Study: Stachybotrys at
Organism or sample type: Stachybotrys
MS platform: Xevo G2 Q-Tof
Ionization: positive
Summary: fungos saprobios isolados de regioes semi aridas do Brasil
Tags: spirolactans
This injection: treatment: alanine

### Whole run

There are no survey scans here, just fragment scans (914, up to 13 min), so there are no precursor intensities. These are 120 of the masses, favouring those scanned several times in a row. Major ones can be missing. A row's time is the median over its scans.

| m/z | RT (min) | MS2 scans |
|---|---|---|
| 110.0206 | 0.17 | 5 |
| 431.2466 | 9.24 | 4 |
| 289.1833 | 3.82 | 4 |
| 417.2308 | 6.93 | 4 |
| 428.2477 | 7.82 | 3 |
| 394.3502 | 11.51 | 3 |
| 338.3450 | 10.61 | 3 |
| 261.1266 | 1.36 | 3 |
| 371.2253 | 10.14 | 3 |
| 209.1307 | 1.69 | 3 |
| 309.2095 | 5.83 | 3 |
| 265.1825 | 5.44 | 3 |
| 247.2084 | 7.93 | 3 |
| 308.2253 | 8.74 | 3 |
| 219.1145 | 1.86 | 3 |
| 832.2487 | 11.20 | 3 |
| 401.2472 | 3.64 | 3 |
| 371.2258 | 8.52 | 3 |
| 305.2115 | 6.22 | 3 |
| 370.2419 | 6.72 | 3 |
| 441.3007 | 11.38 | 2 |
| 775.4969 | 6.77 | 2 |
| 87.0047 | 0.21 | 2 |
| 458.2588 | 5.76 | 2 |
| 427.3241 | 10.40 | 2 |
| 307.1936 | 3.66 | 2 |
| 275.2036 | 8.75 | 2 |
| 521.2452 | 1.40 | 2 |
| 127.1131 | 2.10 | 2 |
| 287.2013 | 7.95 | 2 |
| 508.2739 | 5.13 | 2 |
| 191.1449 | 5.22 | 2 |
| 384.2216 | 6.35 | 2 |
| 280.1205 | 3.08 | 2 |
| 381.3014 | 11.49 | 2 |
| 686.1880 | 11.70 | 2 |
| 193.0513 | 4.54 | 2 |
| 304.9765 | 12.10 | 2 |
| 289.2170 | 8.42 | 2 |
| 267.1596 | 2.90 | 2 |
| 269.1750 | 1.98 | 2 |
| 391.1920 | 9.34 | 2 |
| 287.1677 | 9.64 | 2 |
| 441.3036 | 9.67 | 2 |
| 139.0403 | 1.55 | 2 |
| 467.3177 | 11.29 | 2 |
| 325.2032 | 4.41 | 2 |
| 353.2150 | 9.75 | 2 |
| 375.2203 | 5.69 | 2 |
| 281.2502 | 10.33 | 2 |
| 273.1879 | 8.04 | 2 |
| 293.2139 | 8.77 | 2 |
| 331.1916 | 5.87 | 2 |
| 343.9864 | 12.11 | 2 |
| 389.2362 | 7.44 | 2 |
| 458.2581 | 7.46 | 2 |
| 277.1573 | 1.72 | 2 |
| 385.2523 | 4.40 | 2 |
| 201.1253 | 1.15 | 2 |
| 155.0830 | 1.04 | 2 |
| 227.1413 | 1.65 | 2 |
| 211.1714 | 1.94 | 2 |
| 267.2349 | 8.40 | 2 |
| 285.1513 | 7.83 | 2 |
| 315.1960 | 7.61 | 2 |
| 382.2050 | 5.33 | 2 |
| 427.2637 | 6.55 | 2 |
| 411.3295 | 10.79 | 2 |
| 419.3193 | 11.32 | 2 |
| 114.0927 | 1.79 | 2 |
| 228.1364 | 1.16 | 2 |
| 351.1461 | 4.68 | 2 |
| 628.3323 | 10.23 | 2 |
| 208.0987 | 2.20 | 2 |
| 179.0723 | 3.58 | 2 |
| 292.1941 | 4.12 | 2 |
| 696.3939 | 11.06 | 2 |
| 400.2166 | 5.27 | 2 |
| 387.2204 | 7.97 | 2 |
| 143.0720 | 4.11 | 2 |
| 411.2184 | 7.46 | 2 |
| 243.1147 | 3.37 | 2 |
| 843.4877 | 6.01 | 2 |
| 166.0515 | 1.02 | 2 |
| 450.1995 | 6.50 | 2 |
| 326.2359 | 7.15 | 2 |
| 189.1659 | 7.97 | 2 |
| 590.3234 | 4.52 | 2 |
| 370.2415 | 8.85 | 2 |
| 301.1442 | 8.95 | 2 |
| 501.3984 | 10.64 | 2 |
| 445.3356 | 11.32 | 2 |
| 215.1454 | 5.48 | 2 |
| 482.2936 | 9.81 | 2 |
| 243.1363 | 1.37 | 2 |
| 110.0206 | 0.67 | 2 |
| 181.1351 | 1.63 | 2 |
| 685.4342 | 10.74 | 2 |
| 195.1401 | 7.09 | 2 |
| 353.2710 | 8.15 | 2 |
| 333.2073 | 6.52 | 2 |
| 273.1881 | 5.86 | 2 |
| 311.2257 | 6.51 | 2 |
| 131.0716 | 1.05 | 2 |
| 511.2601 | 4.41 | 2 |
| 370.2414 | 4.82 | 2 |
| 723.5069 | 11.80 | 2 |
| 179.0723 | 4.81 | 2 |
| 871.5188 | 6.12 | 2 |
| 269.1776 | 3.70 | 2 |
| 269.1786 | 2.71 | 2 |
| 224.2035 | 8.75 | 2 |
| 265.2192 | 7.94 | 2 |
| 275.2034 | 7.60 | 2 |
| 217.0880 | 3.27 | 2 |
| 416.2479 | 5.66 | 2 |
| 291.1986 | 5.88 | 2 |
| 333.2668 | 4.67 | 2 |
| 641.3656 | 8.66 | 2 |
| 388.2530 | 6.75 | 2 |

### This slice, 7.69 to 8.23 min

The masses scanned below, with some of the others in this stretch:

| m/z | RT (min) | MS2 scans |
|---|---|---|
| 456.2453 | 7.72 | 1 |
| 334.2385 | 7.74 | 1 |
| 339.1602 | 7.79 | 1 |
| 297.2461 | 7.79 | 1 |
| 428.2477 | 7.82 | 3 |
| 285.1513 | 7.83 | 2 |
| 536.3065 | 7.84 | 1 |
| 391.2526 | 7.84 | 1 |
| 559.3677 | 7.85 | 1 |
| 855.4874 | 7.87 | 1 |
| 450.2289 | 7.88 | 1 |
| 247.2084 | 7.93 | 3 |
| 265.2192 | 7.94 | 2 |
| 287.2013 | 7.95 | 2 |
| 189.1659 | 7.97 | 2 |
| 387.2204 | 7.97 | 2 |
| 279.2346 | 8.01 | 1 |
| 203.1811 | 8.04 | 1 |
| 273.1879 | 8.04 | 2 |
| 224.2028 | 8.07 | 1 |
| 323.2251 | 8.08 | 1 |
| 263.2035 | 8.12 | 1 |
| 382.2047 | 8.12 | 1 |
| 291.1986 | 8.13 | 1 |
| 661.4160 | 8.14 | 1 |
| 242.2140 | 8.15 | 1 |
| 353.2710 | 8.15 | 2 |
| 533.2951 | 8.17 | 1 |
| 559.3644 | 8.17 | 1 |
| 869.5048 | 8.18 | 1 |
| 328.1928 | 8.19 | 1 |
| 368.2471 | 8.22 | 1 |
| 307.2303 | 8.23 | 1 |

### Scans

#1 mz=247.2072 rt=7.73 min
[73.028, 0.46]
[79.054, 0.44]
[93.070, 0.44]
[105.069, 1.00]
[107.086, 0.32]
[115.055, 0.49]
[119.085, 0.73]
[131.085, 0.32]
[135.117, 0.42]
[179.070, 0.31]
Ion formula C17H27O+; adduct and structure open. (p = 0.97)

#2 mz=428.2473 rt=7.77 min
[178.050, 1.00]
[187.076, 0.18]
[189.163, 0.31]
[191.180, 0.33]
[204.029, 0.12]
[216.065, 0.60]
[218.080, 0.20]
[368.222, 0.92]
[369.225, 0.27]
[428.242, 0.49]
Level 3: C25H33NO5 | [M+H]+ | Stachybomycin E or isomer | CC(=O)OC1CCC2(C)C(CCC(C)C23Cc2c(O)cc4c(c2O3)CNC4=O)C1(C)C. Belongs to Isoindoles and derivatives.

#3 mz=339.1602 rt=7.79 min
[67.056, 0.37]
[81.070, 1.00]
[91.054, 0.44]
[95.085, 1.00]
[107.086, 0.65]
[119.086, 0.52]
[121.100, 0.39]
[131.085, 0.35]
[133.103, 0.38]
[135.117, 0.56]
By mass alone: 135.117 C10H15+, 119.086 C9H11+, 107.086 C8H11+, 95.085 C7H11+, 81.070 C6H9+.

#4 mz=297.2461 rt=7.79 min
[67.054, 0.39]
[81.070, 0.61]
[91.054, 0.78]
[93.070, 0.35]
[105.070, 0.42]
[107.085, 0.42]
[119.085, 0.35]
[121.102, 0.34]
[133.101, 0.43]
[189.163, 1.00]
Ion formula C18H33O3+; adduct and structure open. (p = 0.93)

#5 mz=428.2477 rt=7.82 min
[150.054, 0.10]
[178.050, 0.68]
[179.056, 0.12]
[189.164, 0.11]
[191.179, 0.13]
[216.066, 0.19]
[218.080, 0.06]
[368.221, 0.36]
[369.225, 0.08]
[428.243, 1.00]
Ion formula C25H34NO5+; adduct and structure open. (p = 1.00) Likely class: Isoindoles and derivatives.

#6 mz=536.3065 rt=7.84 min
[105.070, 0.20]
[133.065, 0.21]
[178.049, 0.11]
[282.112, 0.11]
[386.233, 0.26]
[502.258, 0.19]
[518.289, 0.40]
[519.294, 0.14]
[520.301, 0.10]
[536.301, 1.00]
Losses from the precursor: H2O to 518.289. Ion formula probably C32H42NO6+. (p = 0.58)

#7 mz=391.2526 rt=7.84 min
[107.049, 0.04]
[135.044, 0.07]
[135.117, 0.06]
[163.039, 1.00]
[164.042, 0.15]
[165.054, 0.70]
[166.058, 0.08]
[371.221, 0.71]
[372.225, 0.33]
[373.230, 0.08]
Ion C23H35O5+, likely [M+H]+ of C23H34O5; structure open. (p = 0.84).
Candidates for C23H34O5 [M+H]+, with the chance of each: 0.20 Cylindrocarpol, CC(=CCc1c(O)cc(C)c(C=O)c1O)CCC=C(C)CCC(O)C(C)(C)O; 0.12 CC(=CCc1c(O)cc(C)c(C(=O)O)c1O)CCC1(C)C(C)CCC(O)C1C; 0.06 Parvisporin, CC(=CCc1c(O)cc(CO)c(C=O)c1O)CCC=C(C)CCCC(C)(C)O; 0.03 Grifolinol, CC(C)=CCCC(C)(O)CCCC(C)=CCc1c(O)cc(C)c(C(=O)O)c1O; 0.59 something else

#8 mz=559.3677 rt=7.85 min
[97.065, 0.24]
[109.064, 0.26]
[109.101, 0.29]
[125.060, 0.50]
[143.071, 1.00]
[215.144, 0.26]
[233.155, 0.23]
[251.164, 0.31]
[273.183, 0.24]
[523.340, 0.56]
Ion formula C33H51O7+; adduct and structure open. (p = 0.98)

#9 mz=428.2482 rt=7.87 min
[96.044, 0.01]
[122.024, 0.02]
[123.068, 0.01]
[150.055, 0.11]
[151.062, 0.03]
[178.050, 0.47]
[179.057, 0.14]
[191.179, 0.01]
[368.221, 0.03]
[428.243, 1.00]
Ion formula C25H34NO5+; adduct and structure open. (p = 0.99)

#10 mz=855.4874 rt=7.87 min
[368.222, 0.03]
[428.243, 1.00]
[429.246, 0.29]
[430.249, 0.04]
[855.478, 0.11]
Appears at about the same time as scan 2, and the two masses fit one molecule, C25H33NO5, as [M+H]+ there and [2M+H]+ here. [2M+H]+ of C25H33NO5; a weak lead is Stachybomycin E, CC(=O)OC1CCC2(C)C(CCC(C)C23Cc2c(O)cc4c(c2O3)CN=C4O)C1(C)C or something close to it. This ion alone may not settle the call. (p = 0.59)

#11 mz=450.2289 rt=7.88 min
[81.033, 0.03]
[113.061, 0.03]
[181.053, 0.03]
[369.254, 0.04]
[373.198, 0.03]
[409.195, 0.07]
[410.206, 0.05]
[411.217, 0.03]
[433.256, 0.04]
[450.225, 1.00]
Comes out with scan 2, and together they fit one molecule, C25H33NO5, as [M+H]+ there and [M+Na]+ here. So this ion is probably C25H33NNaO5+.

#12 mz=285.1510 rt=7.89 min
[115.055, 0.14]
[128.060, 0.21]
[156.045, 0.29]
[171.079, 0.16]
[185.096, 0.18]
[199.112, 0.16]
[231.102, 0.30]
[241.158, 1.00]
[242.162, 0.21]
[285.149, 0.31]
Ion formula C18H21O3+; adduct and structure open. (p = 0.98)

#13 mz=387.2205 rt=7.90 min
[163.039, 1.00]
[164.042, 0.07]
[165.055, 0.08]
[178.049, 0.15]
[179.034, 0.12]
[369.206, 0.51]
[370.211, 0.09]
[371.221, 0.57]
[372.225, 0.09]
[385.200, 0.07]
Ion formula C23H31O5+; adduct and structure open. (p = 0.99)

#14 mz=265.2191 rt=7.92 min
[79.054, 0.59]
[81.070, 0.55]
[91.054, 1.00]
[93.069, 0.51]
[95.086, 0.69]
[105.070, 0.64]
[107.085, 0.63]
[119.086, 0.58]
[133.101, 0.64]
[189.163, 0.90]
Ion formula C17H29O2+; adduct and structure open. (p = 0.99)

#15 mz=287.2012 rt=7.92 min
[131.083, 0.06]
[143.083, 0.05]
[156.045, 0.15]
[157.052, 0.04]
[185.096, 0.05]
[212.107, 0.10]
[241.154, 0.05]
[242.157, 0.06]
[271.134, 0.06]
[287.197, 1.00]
Ion formula probably C17H28NaO2+. This ion alone may not settle the call.

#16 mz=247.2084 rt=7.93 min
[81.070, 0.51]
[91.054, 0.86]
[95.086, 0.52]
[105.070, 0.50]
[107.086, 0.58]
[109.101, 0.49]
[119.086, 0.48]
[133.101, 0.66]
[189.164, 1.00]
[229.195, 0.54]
Ion formula C17H27O+; adduct and structure open. (p = 1.00)

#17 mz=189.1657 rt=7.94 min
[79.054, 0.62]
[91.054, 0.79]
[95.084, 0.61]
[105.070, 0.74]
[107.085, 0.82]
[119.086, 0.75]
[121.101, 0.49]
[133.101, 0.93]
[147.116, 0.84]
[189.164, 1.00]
Ion formula C14H21+; adduct and structure open. (p = 1.00)

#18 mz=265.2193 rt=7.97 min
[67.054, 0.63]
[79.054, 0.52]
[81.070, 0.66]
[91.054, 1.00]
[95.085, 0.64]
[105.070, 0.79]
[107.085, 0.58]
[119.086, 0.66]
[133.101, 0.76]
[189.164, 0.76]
Ion formula C17H29O2+; adduct and structure open. (p = 0.99)

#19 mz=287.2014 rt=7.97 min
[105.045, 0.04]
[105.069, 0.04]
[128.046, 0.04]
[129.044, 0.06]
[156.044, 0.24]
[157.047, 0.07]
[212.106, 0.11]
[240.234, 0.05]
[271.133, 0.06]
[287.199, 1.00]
Ion formula C17H28NaO2+; adduct and structure open. This ion alone may not settle the call.

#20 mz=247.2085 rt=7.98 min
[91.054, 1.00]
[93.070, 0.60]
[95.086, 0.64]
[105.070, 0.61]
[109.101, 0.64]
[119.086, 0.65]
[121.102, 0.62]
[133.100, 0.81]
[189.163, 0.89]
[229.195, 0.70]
Ion formula C17H27O+; adduct and structure open. (p = 1.00)

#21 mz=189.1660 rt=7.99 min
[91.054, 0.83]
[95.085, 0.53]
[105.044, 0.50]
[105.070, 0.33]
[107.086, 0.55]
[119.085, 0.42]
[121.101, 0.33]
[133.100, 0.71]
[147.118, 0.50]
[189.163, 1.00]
Ion formula C14H21+; adduct and structure open. (p = 1.00)

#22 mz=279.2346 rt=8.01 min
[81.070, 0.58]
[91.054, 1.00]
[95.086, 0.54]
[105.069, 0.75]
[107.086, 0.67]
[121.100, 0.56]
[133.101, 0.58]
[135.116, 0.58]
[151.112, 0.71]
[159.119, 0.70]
Ion formula C18H31O2+; adduct and structure open. (p = 0.99)

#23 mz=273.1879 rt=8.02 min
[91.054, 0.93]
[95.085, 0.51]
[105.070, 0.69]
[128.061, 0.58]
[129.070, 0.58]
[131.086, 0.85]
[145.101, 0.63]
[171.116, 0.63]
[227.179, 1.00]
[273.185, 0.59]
Ion formula C18H25O2+; adduct and structure open. (p = 0.99)

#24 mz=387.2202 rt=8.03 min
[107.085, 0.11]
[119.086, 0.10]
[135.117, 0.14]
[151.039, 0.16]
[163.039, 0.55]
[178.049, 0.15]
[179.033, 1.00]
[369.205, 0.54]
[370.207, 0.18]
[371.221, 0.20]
Ion formula C23H31O5+; adduct and structure open. (p = 1.00)

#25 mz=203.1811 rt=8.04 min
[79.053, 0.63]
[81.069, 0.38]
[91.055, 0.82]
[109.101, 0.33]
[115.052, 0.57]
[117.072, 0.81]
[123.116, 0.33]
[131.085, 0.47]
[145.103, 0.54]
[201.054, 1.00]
Ion formula C15H23+; adduct and structure open. Some main peaks are unassigned, so the spectrum may be mixed.

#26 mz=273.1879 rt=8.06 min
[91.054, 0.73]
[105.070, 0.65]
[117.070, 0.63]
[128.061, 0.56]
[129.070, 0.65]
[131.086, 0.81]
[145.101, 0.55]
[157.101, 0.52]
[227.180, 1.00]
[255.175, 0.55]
Ion formula C18H25O2+; adduct and structure open. (p = 0.99)

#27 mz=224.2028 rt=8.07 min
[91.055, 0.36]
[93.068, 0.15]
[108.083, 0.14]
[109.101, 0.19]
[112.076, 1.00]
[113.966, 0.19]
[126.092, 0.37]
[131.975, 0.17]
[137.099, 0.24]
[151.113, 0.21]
Ion formula C14H26NO+; adduct and structure open. (p = 0.90)

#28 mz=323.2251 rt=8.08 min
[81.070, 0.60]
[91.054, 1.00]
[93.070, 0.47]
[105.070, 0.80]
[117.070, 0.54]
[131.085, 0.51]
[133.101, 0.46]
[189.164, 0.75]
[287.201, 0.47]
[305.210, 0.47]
Losses from the precursor: H2O to 305.210, 2 H2O to 287.201. Ion formula probably C19H31O4+. (p = 0.65)

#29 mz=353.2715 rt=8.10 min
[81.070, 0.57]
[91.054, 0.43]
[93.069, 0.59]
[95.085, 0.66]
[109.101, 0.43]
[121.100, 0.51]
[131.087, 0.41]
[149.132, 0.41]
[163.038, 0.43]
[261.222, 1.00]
A weak lead: MG 18:3, C21H36O4, [M+H]+. (p = 0.55)

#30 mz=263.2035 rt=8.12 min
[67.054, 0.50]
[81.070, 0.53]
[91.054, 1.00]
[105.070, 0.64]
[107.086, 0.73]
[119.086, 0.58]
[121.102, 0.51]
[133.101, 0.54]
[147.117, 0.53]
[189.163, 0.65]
Ion formula C17H27O2+; adduct and structure open. (p = 1.00)

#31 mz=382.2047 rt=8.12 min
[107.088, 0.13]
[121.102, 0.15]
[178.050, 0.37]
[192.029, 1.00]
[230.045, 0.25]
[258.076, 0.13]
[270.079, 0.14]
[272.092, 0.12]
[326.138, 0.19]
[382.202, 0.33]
Losses from the precursor: C4H8 to 326.138. Ion formula probably C23H28NO4+. (p = 0.63)

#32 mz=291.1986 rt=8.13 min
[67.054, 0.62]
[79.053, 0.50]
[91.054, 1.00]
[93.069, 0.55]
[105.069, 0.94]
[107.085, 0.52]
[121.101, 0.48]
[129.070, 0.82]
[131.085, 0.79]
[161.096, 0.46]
Ion formula C18H27O3+; adduct and structure open. (p = 1.00)

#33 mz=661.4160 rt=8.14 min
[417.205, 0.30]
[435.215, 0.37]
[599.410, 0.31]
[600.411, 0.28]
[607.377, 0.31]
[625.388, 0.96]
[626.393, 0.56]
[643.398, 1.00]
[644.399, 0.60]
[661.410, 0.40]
Losses from the precursor: H2O to 643.398, 2 H2O to 625.388, 3 H2O to 607.377.

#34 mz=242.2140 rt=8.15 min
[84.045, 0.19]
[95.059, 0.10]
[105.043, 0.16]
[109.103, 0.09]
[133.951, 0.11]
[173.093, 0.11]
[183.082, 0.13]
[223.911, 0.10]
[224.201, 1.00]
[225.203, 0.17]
Losses from the precursor: H2O to 224.201. Ion C14H28NO2+, likely [M+H]+ of C14H27NO2; structure open. (p = 0.80)

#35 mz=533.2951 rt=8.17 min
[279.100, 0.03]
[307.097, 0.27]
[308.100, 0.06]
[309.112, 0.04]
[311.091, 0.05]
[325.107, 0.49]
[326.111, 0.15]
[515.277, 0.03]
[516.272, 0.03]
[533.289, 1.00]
Ion formula probably C33H41O6+. (p = 0.81)

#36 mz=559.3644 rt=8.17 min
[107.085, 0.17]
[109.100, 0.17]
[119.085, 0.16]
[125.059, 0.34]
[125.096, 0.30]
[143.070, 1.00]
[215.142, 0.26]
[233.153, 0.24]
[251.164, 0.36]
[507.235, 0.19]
By mass alone: 119.085 C9H11+, 107.085 C8H11+. Tentative formulas, best first: C28H51N2O9+, score 0.39; C31H52NaO7+, score 0.19.

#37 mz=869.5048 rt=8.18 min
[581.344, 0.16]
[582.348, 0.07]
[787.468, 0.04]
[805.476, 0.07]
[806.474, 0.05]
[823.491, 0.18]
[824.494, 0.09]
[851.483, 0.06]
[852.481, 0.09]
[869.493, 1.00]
Losses from the precursor: H2O to 851.483, CH2O2 to 823.491, CH2O2 + H2O to 805.476. Ion formula probably C51H69N2O10+. (p = 0.58).
Candidates for C51H68N2O10 [M+H]+, with the chance of each: 0.20 CC(C)=CCCC(C)=CCCC1(C)Oc2c(c(O)cc3c2CN(CCCC(C(=O)O)N2Cc4c(cc(O)c5c4OC(C)(CCC=C(C)CCC=C(C)C)C(O)C5)C2=O)C3=O)CC1O; 0.03 CC1(C)OC2C3(CCCC3)C(=O)OCC23C1C(=O)C(O)C1(C2CCCCC2)C3CCC2(C)C(c3ccoc3CC3C(O)CCC4CC5C(C=CN6CNCC56)CC43)OC(=O)C3OC321; 0.77 something else

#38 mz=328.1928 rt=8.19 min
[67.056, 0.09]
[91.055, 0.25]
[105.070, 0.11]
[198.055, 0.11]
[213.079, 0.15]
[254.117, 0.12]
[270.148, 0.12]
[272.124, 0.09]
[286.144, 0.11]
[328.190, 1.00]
By mass alone: 105.070 C8H9+, 91.055 C7H7+.

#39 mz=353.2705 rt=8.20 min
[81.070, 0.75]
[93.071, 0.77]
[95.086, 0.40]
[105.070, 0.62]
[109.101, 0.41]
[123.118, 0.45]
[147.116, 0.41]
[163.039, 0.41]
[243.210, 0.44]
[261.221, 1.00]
Ion C21H37O4+, likely [M+H]+ of C21H36O4; structure open. (p = 0.77)

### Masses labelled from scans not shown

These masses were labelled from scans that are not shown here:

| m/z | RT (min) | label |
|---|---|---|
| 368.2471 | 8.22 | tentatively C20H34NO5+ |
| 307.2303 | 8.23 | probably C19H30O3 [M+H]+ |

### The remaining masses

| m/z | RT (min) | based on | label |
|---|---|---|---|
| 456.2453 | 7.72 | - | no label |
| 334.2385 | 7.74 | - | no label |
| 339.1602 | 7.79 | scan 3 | no label |
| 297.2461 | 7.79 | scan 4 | C18H33O3+ |
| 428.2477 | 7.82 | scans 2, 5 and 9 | tentatively Stachybomycin E or an isomer, C25H33NO5 [M+H]+ |
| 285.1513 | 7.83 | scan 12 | C18H21O3+ |
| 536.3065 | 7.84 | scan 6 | tentatively C32H42NO6+ |
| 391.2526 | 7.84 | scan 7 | probably C23H34O5 [M+H]+ |
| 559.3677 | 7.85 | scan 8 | C33H51O7+ |
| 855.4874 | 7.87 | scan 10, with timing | probably [2M+H]+ of the molecule that gives 428.2477 (tentatively Stachybomycin E or an isomer) |
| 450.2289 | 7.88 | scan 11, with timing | probably [M+Na]+ of the molecule that gives 428.2477 (tentatively Stachybomycin E or an isomer) |
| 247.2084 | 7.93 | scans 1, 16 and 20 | C17H27O+ |
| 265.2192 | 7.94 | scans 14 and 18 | C17H29O2+ |
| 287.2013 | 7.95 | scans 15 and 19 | tentatively C17H28NaO2+ |
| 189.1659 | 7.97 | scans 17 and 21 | C14H21+ |
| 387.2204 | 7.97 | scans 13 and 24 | C23H31O5+ |
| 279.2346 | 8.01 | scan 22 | C18H31O2+ |
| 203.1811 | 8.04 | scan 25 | probably C15H23+ (the spectrum may be mixed) |
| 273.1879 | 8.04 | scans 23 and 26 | C18H25O2+ |
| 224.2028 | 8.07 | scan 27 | C14H26NO+ |
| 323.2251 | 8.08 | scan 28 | tentatively C19H31O4+ |
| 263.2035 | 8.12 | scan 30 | C17H27O2+ |
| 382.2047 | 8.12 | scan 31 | tentatively C23H28NO4+ |
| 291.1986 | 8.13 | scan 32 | C18H27O3+ |
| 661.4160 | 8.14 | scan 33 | no label |
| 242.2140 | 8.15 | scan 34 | probably C14H27NO2 [M+H]+ |
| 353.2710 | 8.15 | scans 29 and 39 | tentatively MG 18:3, C21H36O4 [M+H]+ |
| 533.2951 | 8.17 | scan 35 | tentatively C33H41O6+ |
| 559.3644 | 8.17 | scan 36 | no label |
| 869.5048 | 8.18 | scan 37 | tentatively C51H69N2O10+ |
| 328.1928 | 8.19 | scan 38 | no label |

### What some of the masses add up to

- At 7.82 min, 3 masses probably come from one molecule, tentatively Stachybomycin E or an isomer (C25H33NO5): 428.2477 [M+H]+, 450.2289 [M+Na]+ and 855.4874 [2M+H]+.